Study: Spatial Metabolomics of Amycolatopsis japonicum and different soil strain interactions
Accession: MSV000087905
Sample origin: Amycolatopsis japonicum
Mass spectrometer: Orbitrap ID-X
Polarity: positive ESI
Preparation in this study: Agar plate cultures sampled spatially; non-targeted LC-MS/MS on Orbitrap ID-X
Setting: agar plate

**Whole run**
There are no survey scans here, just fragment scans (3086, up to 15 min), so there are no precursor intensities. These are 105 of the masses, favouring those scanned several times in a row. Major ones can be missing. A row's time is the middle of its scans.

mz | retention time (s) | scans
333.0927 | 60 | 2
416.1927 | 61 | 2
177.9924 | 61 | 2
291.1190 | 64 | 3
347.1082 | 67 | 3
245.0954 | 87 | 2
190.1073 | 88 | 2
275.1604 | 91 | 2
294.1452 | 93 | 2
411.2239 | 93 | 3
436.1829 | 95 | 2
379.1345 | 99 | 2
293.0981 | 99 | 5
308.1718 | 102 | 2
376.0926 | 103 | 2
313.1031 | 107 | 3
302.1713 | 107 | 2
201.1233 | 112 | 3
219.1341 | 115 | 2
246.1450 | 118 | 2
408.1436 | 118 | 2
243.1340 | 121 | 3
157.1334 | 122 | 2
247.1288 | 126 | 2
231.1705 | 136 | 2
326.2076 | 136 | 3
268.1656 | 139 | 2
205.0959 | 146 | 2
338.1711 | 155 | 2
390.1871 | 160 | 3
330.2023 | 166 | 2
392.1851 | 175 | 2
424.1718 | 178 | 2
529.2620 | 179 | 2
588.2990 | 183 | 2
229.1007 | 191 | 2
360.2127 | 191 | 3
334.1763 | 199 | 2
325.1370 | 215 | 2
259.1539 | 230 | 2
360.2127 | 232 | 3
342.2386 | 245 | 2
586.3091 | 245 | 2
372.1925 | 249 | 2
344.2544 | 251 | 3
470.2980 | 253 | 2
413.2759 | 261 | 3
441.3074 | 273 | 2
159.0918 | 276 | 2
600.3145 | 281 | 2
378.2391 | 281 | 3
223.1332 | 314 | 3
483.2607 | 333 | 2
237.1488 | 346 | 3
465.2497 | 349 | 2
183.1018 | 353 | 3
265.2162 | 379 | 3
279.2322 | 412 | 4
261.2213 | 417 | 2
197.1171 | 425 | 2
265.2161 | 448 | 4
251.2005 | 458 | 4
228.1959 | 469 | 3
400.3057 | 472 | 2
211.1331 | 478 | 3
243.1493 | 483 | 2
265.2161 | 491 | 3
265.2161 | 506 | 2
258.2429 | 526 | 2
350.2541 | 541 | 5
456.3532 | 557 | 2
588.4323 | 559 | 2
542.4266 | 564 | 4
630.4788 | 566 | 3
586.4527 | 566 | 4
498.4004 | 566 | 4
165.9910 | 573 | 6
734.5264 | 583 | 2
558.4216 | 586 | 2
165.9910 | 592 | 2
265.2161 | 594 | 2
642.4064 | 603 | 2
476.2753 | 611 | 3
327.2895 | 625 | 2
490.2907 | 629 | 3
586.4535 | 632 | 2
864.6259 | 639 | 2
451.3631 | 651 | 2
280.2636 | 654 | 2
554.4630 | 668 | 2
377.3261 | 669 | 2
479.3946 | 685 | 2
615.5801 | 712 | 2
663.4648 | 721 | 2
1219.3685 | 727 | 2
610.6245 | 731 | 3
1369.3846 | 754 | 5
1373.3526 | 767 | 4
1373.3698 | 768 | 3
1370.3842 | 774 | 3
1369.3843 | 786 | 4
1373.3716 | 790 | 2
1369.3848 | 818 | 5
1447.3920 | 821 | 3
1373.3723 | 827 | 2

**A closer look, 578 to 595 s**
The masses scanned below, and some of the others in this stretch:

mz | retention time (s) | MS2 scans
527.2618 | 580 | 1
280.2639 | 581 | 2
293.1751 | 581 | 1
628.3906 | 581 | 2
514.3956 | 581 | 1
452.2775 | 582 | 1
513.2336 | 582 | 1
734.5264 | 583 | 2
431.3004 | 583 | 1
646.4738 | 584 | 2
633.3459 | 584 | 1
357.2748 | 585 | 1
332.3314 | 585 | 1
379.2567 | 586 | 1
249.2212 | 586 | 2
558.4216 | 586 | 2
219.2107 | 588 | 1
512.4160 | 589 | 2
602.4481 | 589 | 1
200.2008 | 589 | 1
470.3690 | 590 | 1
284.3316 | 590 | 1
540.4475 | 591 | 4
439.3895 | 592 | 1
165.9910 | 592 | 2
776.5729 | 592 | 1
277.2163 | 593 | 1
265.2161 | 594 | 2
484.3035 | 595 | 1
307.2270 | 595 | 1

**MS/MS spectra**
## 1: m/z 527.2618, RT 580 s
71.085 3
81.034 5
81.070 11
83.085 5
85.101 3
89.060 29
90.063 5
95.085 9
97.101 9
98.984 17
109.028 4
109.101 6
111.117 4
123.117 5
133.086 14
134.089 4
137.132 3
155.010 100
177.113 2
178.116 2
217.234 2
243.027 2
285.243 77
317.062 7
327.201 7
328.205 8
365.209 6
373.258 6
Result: A weak lead: LPI 14:0, C23H45O12P, [M+H-H2O]+. (p = 0.66).
Peaks: m/z 373.258 C20H37O6+; m/z 365.209 C17H34O6P+; m/z 327.201 C14H31O8+; m/z 317.062 C9H18O10P+; m/z 285.243 C17H33O3+; m/z 155.010 C3H8O5P+; m/z 133.086 C6H13O3+; m/z 123.117 C9H15+; m/z 111.117 C8H15+; m/z 109.101 C8H13+; m/z 98.984 H4O4P+; m/z 97.101 C7H13+; m/z 95.085 C7H11+; m/z 89.060 C4H9O2+; m/z 83.085 C6H11+; m/z 81.070 C6H9+; m/z 81.034 C5H5O+

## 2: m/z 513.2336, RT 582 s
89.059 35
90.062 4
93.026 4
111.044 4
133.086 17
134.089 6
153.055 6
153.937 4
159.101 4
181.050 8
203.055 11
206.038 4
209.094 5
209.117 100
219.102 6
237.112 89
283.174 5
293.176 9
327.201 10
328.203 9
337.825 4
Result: Small ions: 153.055 C8H9O3+, 133.086 C6H13O3+, 89.059 C4H9O2+. Possible markers: 133.086 (polyethylene glycol unit), 89.059 (polyethylene glycol unit). Formula: undetermined. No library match.

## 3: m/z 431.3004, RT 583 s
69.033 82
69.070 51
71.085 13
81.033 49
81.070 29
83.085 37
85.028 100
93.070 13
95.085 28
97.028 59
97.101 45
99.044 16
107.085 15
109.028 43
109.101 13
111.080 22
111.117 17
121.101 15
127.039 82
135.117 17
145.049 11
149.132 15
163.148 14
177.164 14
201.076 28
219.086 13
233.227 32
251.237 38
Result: Ion formula probably C23H43O7+. (p = 0.63).
Peaks: m/z 251.237 C17H31O+; m/z 233.227 C17H29+; m/z 219.086 C9H15O6+; m/z 201.076 C9H13O5+; m/z 177.164 C13H21+; m/z 163.148 C12H19+; m/z 149.132 C11H17+; m/z 145.049 C6H9O4+; m/z 135.117 C10H15+; m/z 127.039 C6H7O3+; m/z 121.101 C9H13+; m/z 111.117 C8H15+; m/z 111.080 C7H11O+; m/z 109.101 C8H13+; m/z 109.028 C6H5O2+; m/z 107.085 C8H11+; m/z 99.044 C5H7O2+; m/z 97.101 C7H13+; m/z 97.028 C5H5O2+; m/z 95.085 C7H11+; m/z 93.070 C7H9+; m/z 85.028 C4H5O2+; m/z 83.085 C6H11+; m/z 81.070 C6H9+; m/z 81.033 C5H5O+; m/z 71.085 C5H11+; m/z 69.070 C5H9+; m/z 69.033 C4H5O+

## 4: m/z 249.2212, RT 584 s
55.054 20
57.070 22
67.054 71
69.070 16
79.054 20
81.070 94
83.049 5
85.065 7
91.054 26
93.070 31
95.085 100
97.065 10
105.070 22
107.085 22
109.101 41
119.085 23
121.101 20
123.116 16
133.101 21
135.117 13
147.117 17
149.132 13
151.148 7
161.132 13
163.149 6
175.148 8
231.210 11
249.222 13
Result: Composition C17H29O+; not identified further. (p = 1.00).
Peaks: m/z 249.222 precursor; m/z 231.210 C17H27+ (loss of H2O); m/z 175.148 C13H19+ (loss of C4H10O); m/z 163.149 C12H19+ (loss of C5H10O); m/z 161.132 C12H17+ (loss of C5H12O); m/z 151.148 C11H19+ (loss of C6H10O); m/z 149.132 C11H17+; m/z 147.117 C11H15+; m/z 135.117 C10H15+; m/z 133.101 C10H13+; m/z 123.116 C9H15+; m/z 121.101 C9H13+; m/z 119.085 C9H11+; m/z 109.101 C8H13+; m/z 107.085 C8H11+; m/z 105.070 C8H9+; m/z 97.065 C6H9O+; m/z 95.085 C7H11+; m/z 93.070 C7H9+; m/z 91.054 C7H7+; m/z 85.065 C5H9O+; m/z 83.049 C5H7O+; m/z 81.070 C6H9+; m/z 79.054 C6H7+; m/z 69.070 C5H9+; m/z 67.054 C5H7+; m/z 57.070 C4H9+; m/z 55.054 C4H7+

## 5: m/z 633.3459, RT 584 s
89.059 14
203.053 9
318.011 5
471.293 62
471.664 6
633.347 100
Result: Ion formula probably C29H54NaO13+. (p = 0.85). Class: Fatty Acyls.
Candidates for C29H54O13 [M+Na]+, with the chance of each: O=C(O)CCCCCCCCCCCCCCCCOCC1(OC2OC(CO)C(O)C(O)C2O)OC(CO)C(O)C1O (0.11); CCCCCCCCCCCCCCCCC(=O)OC1(OC2(CO)OC(CO)C(O)C2O)OC(CO)C(O)C(O)C1O (0.06); COC(=O)CCCCCCCCCCCCCCCOC1OC(CO)C(O)C(O)C1OC1OC(CO)C(O)C(O)C1O (0.05); none of these (0.78)
Peaks: m/z 633.347 precursor; m/z 471.293 C23H44NaO8+; m/z 203.053 C6H12NaO6+; m/z 89.059 C4H9O2+

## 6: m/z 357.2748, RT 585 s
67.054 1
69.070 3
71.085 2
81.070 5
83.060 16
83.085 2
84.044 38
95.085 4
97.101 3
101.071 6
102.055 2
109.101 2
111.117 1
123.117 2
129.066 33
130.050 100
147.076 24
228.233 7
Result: Level 2: Gln-C14:0 | C19H36N2O4 | [M+H]+ | CCCCCCCCCCCCCC(=O)NC(CCC(N)=O)C(=O)O The spectrum does not place double bonds or branches.
Peaks: m/z 228.233 C14H30NO+; m/z 147.076 C5H11N2O3+; m/z 130.050 C5H8NO3+; m/z 129.066 C5H9N2O2+; m/z 123.117 C9H15+; m/z 111.117 C8H15+; m/z 109.101 C8H13+; m/z 102.055 C4H8NO2+; m/z 101.071 C4H9N2O+; m/z 97.101 C7H13+; m/z 95.085 C7H11+; m/z 84.044 C4H6NO+; m/z 83.085 C6H11+; m/z 83.060 C4H7N2+; m/z 81.070 C6H9+

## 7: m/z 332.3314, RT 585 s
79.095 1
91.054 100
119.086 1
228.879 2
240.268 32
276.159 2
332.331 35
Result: Composition C23H42N+; not identified further. (p = 1.00). Class: Benzene and substituted derivatives.
Peaks: m/z 332.331 precursor; m/z 240.268 C16H34N+ (loss of C7H8); m/z 91.054 C7H7+

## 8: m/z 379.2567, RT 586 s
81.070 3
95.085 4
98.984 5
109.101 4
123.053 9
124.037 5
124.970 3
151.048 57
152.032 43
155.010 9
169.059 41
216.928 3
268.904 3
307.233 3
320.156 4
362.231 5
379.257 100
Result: Comes out with scan 6, and the two masses fit one molecule, C19H36N2O4, as [M+H]+ there and [M+Na]+ here. [M+Na]+ of C19H36N2O4. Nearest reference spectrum Gln-C14:0, CCCCCCCCCCCCCC(=O)NC(CCC(N)=O)C(=O)O; the fit is partial, so an isomer is as likely. The spectrum does not place double bonds or branches.
Peaks: m/z 379.257 precursor; m/z 169.059 C5H10N2NaO3+; m/z 152.032 C5H7NNaO3+; m/z 151.048 C5H8N2NaO2+; m/z 124.037 C4H7NNaO2+; m/z 123.053 C4H8N2NaO+

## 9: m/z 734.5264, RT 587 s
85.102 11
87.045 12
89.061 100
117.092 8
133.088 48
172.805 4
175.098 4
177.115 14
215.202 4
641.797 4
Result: Ion formula probably C35H76NO14+. A better scan would help confirm this.

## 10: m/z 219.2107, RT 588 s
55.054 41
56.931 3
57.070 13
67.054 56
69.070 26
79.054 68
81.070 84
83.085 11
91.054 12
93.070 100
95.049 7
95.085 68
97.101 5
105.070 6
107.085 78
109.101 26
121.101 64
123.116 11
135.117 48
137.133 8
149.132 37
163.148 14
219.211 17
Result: Composition C16H27+; not identified further. (p = 1.00).
Peaks: m/z 219.211 precursor; m/z 163.148 C12H19+ (loss of C4H8); m/z 149.132 C11H17+ (loss of C5H10); m/z 137.133 C10H17+ (loss of C6H10); m/z 135.117 C10H15+ (loss of C6H12); m/z 123.116 C9H15+ (loss of C7H12); m/z 121.101 C9H13+ (loss of C7H14); m/z 109.101 C8H13+; m/z 107.085 C8H11+; m/z 105.070 C8H9+; m/z 97.101 C7H13+; m/z 95.085 C7H11+; m/z 93.070 C7H9+; m/z 91.054 C7H7+; m/z 83.085 C6H11+; m/z 81.070 C6H9+; m/z 79.054 C6H7+; m/z 69.070 C5H9+; m/z 67.054 C5H7+; m/z 57.070 C4H9+; m/z 55.054 C4H7+

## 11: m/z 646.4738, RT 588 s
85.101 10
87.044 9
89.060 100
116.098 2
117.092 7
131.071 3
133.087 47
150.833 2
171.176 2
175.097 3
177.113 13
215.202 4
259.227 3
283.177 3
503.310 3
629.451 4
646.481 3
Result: Ion formula probably C31H68NO12+. Another ion of the same compound would help confirm this. (p = 0.62).
Peaks: m/z 133.087 C6H13O3+; m/z 117.092 C6H13O2+; m/z 89.060 C4H9O2+; m/z 87.044 C4H7O2+; m/z 85.101 C6H13+

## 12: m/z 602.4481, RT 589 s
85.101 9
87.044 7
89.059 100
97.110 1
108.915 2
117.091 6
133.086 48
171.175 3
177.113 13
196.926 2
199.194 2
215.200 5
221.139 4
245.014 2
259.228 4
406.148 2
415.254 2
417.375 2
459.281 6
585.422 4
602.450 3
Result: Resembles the [M+NH4]+ spectrum of Polidocanol (CCCCCCCCCCCCOCCOCCOCCOCCOCCOCCOCCOCCOCCO, m/z 600.4681); the precursor differs by +O -CH2. Formula C29H60O11, [M+NH4]+. The link is tentative.
Peaks: m/z 602.450 precursor; m/z 585.422 C29H61O11+ (loss of NH3); m/z 415.254 C18H39O10+; m/z 215.200 C13H27O2+; m/z 177.113 C8H17O4+; m/z 171.175 C11H23O+; m/z 133.086 C6H13O3+; m/z 117.091 C6H13O2+; m/z 89.059 C4H9O2+; m/z 87.044 C4H7O2+; m/z 85.101 C6H13+

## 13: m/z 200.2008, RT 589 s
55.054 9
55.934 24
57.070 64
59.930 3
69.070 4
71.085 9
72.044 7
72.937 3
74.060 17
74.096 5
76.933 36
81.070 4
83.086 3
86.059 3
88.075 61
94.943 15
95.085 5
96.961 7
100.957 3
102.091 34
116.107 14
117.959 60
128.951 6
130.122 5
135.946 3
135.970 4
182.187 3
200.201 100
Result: Likely formula C12H25NO ([M+H]+, ion C12H26NO+). (p = 0.94).
Candidates for C12H25NO [M+H]+, with the chance of each: Dodecanamide, CCCCCCCCCCCC(N)=O (0.21); none of these (0.79)
Peaks: m/z 200.201 precursor; m/z 130.122 C7H16NO+ (loss of C5H10); m/z 116.107 C6H14NO+ (loss of C6H12); m/z 102.091 C5H12NO+ (loss of C7H14); m/z 95.085 C7H11+; m/z 88.075 C4H10NO+; m/z 86.059 C4H8NO+; m/z 83.086 C6H11+; m/z 81.070 C6H9+; m/z 74.096 C4H12N+; m/z 74.060 C3H8NO+; m/z 72.044 C3H6NO+; m/z 71.085 C5H11+; m/z 69.070 C5H9+; m/z 57.070 C4H9+; m/z 55.054 C4H7+

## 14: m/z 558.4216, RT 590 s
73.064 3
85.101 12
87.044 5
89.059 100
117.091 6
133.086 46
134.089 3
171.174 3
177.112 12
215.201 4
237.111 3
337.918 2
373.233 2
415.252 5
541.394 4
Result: [M+NH4]+ of C27H56O10; best candidate, uncertain: CCCCCCCCCOCCOCCOCCOCCOCCOCCOCCOCCOCCO. (p = 0.69). Class: Organooxygen compounds.
Candidates for C27H56O10 [M+NH4]+, with the chance of each: CCCCCCCCCOCCOCCOCCOCCOCCOCCOCCOCCOCCO (0.69); none of these (0.31)
Peaks: m/z 415.252 C18H39O10+; m/z 177.112 C8H17O4+; m/z 133.086 C6H13O3+; m/z 117.091 C6H13O2+; m/z 89.059 C4H9O2+; m/z 87.044 C4H7O2+; m/z 85.101 C6H13+

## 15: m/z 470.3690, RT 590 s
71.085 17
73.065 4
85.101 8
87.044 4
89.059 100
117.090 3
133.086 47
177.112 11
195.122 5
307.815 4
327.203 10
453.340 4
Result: [M+NH4]+ of C23H48O8; best candidate, uncertain: CCCCCCCCCOCCOCCOCCOCCOCCOCCOCCO. (p = 0.60). Class: Organooxygen compounds.
Candidates for C23H48O8 [M+NH4]+, with the chance of each: CCCCCCCCCOCCOCCOCCOCCOCCOCCOCCO (0.60); none of these (0.40)
Peaks: m/z 453.340 C23H49O8+ (loss of NH3); m/z 195.122 C8H19O5+; m/z 177.112 C8H17O4+; m/z 133.086 C6H13O3+; m/z 89.059 C4H9O2+; m/z 87.044 C4H7O2+; m/z 85.101 C6H13+; m/z 71.085 C5H11+

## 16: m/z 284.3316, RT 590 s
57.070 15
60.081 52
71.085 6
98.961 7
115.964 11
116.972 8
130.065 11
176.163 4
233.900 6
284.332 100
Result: Likely cetrimonium, CCCCCCCCCCCCCCCC[N+](C)(C)C or a close isomer (C19H42N, [M]+). (p = 0.76). Class: Organonitrogen compounds.
Peaks: m/z 284.332 precursor; m/z 71.085 C5H11+; m/z 60.081 C3H10N+; m/z 57.070 C4H9+

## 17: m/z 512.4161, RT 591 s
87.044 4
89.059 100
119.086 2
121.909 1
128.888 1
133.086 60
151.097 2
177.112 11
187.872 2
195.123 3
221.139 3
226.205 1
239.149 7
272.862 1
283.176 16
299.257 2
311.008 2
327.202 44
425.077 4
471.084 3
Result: Likely formula C26H54O8 ([M+NH4]+, ion C26H58NO8+). (p = 0.95). Class: Organooxygen compounds.
Peaks: m/z 327.202 C14H31O8+; m/z 239.149 C10H23O6+; m/z 177.112 C8H17O4+; m/z 133.086 C6H13O3+; m/z 89.059 C4H9O2+

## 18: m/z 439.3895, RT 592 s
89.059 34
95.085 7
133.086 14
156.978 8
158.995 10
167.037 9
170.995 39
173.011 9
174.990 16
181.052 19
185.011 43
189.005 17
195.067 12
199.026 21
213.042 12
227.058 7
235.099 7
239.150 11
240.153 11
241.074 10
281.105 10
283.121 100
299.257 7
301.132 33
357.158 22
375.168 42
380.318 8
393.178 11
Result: Composition C26H51N2O3+; not identified further. A better scan would help confirm this. Much of the strong signal is not assigned to this ion.

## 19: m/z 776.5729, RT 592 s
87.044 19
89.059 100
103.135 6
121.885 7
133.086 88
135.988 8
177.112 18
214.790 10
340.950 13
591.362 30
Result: Ion formula probably C38H82NO14+. (p = 0.50). Class: Organooxygen compounds.
Candidates for C38H78O14 [M+NH4]+, with the chance of each: CCCCCCCCCCCCOCCOCCOCCOCCOCCOCCOCCOCCOCCOCCOCCOCCOCCO (0.42); none of these (0.58)
Peaks: m/z 177.112 C8H17O4+; m/z 133.086 C6H13O3+; m/z 89.059 C4H9O2+; m/z 87.044 C4H7O2+

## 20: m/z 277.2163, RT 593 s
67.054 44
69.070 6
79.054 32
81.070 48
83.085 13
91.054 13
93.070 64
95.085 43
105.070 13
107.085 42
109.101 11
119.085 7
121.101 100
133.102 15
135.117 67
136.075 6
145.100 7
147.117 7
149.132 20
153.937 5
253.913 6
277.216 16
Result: Composition C18H29O2+; not identified further. (p = 1.00). Class: Fatty Acyls.
Peaks: m/z 277.216 precursor; m/z 149.132 C11H17+; m/z 147.117 C11H15+; m/z 145.100 C11H13+; m/z 135.117 C10H15+; m/z 133.102 C10H13+; m/z 121.101 C9H13+; m/z 119.085 C9H11+; m/z 109.101 C8H13+; m/z 107.085 C8H11+; m/z 105.070 C8H9+; m/z 95.085 C7H11+; m/z 93.070 C7H9+; m/z 91.054 C7H7+; m/z 83.085 C6H11+; m/z 81.070 C6H9+; m/z 79.054 C6H7+; m/z 69.070 C5H9+; m/z 67.054 C5H7+

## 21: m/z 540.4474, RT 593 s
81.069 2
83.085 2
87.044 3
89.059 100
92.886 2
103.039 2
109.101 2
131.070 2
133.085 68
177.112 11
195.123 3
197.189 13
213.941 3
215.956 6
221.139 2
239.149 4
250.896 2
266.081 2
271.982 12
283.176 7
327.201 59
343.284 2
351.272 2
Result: [M+NH4]+ of C28H58O8; a weak lead is CCCCCCCCCCCCCCOCCOCCOCCOCCOCCOCCOCCO or something close to it. (p = 0.59). Class: Organooxygen compounds.
Peaks: m/z 327.201 C14H31O8+; m/z 197.189 C13H25O+

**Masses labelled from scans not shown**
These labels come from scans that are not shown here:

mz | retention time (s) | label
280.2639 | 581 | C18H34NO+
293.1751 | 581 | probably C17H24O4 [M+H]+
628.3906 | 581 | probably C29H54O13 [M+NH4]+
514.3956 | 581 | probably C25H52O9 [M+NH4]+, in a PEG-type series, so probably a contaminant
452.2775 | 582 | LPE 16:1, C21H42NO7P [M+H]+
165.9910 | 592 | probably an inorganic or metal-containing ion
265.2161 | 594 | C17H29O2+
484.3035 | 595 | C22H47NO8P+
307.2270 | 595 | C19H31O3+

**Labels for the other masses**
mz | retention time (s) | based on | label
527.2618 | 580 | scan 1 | tentatively LPI 14:0, C23H45O12P [M+H-H2O]+
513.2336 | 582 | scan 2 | unassigned
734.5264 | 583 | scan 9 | tentatively C35H76NO14+
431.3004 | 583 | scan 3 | tentatively C23H43O7+
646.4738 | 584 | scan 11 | tentatively C31H68NO12+, in a PEG-type series, so probably a contaminant
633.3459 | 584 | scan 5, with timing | probably [M+Na]+ of the molecule that gives 628.3906 (C29H54O13)
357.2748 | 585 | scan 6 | putatively Gln-C14:0 or an isomer, C19H36N2O4 [M+H]+
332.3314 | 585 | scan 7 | C23H42N+
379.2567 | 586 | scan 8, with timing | probably [M+Na]+ of the molecule that gives 357.2748 (putatively Gln-C14:0 or an isomer)
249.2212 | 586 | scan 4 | C17H29O+
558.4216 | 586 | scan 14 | tentatively CCCCCCCCCOCCOCCOCCOCCOCCOCCOCCOCCOCCO, C27H56O10 [M+NH4]+, usually a lab contaminant
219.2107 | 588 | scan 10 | C16H27+
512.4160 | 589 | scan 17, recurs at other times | probably C26H54O8 [M+NH4]+ (perhaps background, or a peak's tail)
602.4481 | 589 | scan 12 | probably C29H60O11 [M+NH4]+, in a PEG-type series, so probably a contaminant
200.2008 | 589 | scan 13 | probably C12H25NO [M+H]+
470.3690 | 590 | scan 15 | tentatively CCCCCCCCCOCCOCCOCCOCCOCCOCCOCCO, C23H48O8 [M+NH4]+, usually a lab contaminant
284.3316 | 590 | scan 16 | likely cetrimonium or an isomer, C19H42N [M]+, usually a lab contaminant
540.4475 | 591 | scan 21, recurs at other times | tentatively CCCCCCCCCCCCCCOCCOCCOCCOCCOCCOCCOCCO or an isomer, C28H58O8 [M+NH4]+, usually a lab contaminant (perhaps background, or a peak's tail)
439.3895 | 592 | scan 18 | probably C26H51N2O3+ (the spectrum may be mixed)
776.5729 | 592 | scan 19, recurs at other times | tentatively C38H82NO14+ (perhaps background, or a peak's tail)
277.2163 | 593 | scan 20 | C18H29O2+

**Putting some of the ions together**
- At 581 s, 2 masses probably come from one molecule, C29H54O13: 628.3906 [M+NH4]+ and 633.3459 [M+Na]+.
- At 585 s, 2 masses probably come from one molecule, putatively Gln-C14:0 or an isomer (C19H36N2O4): 357.2748 [M+H]+ and 379.2567 [M+Na]+.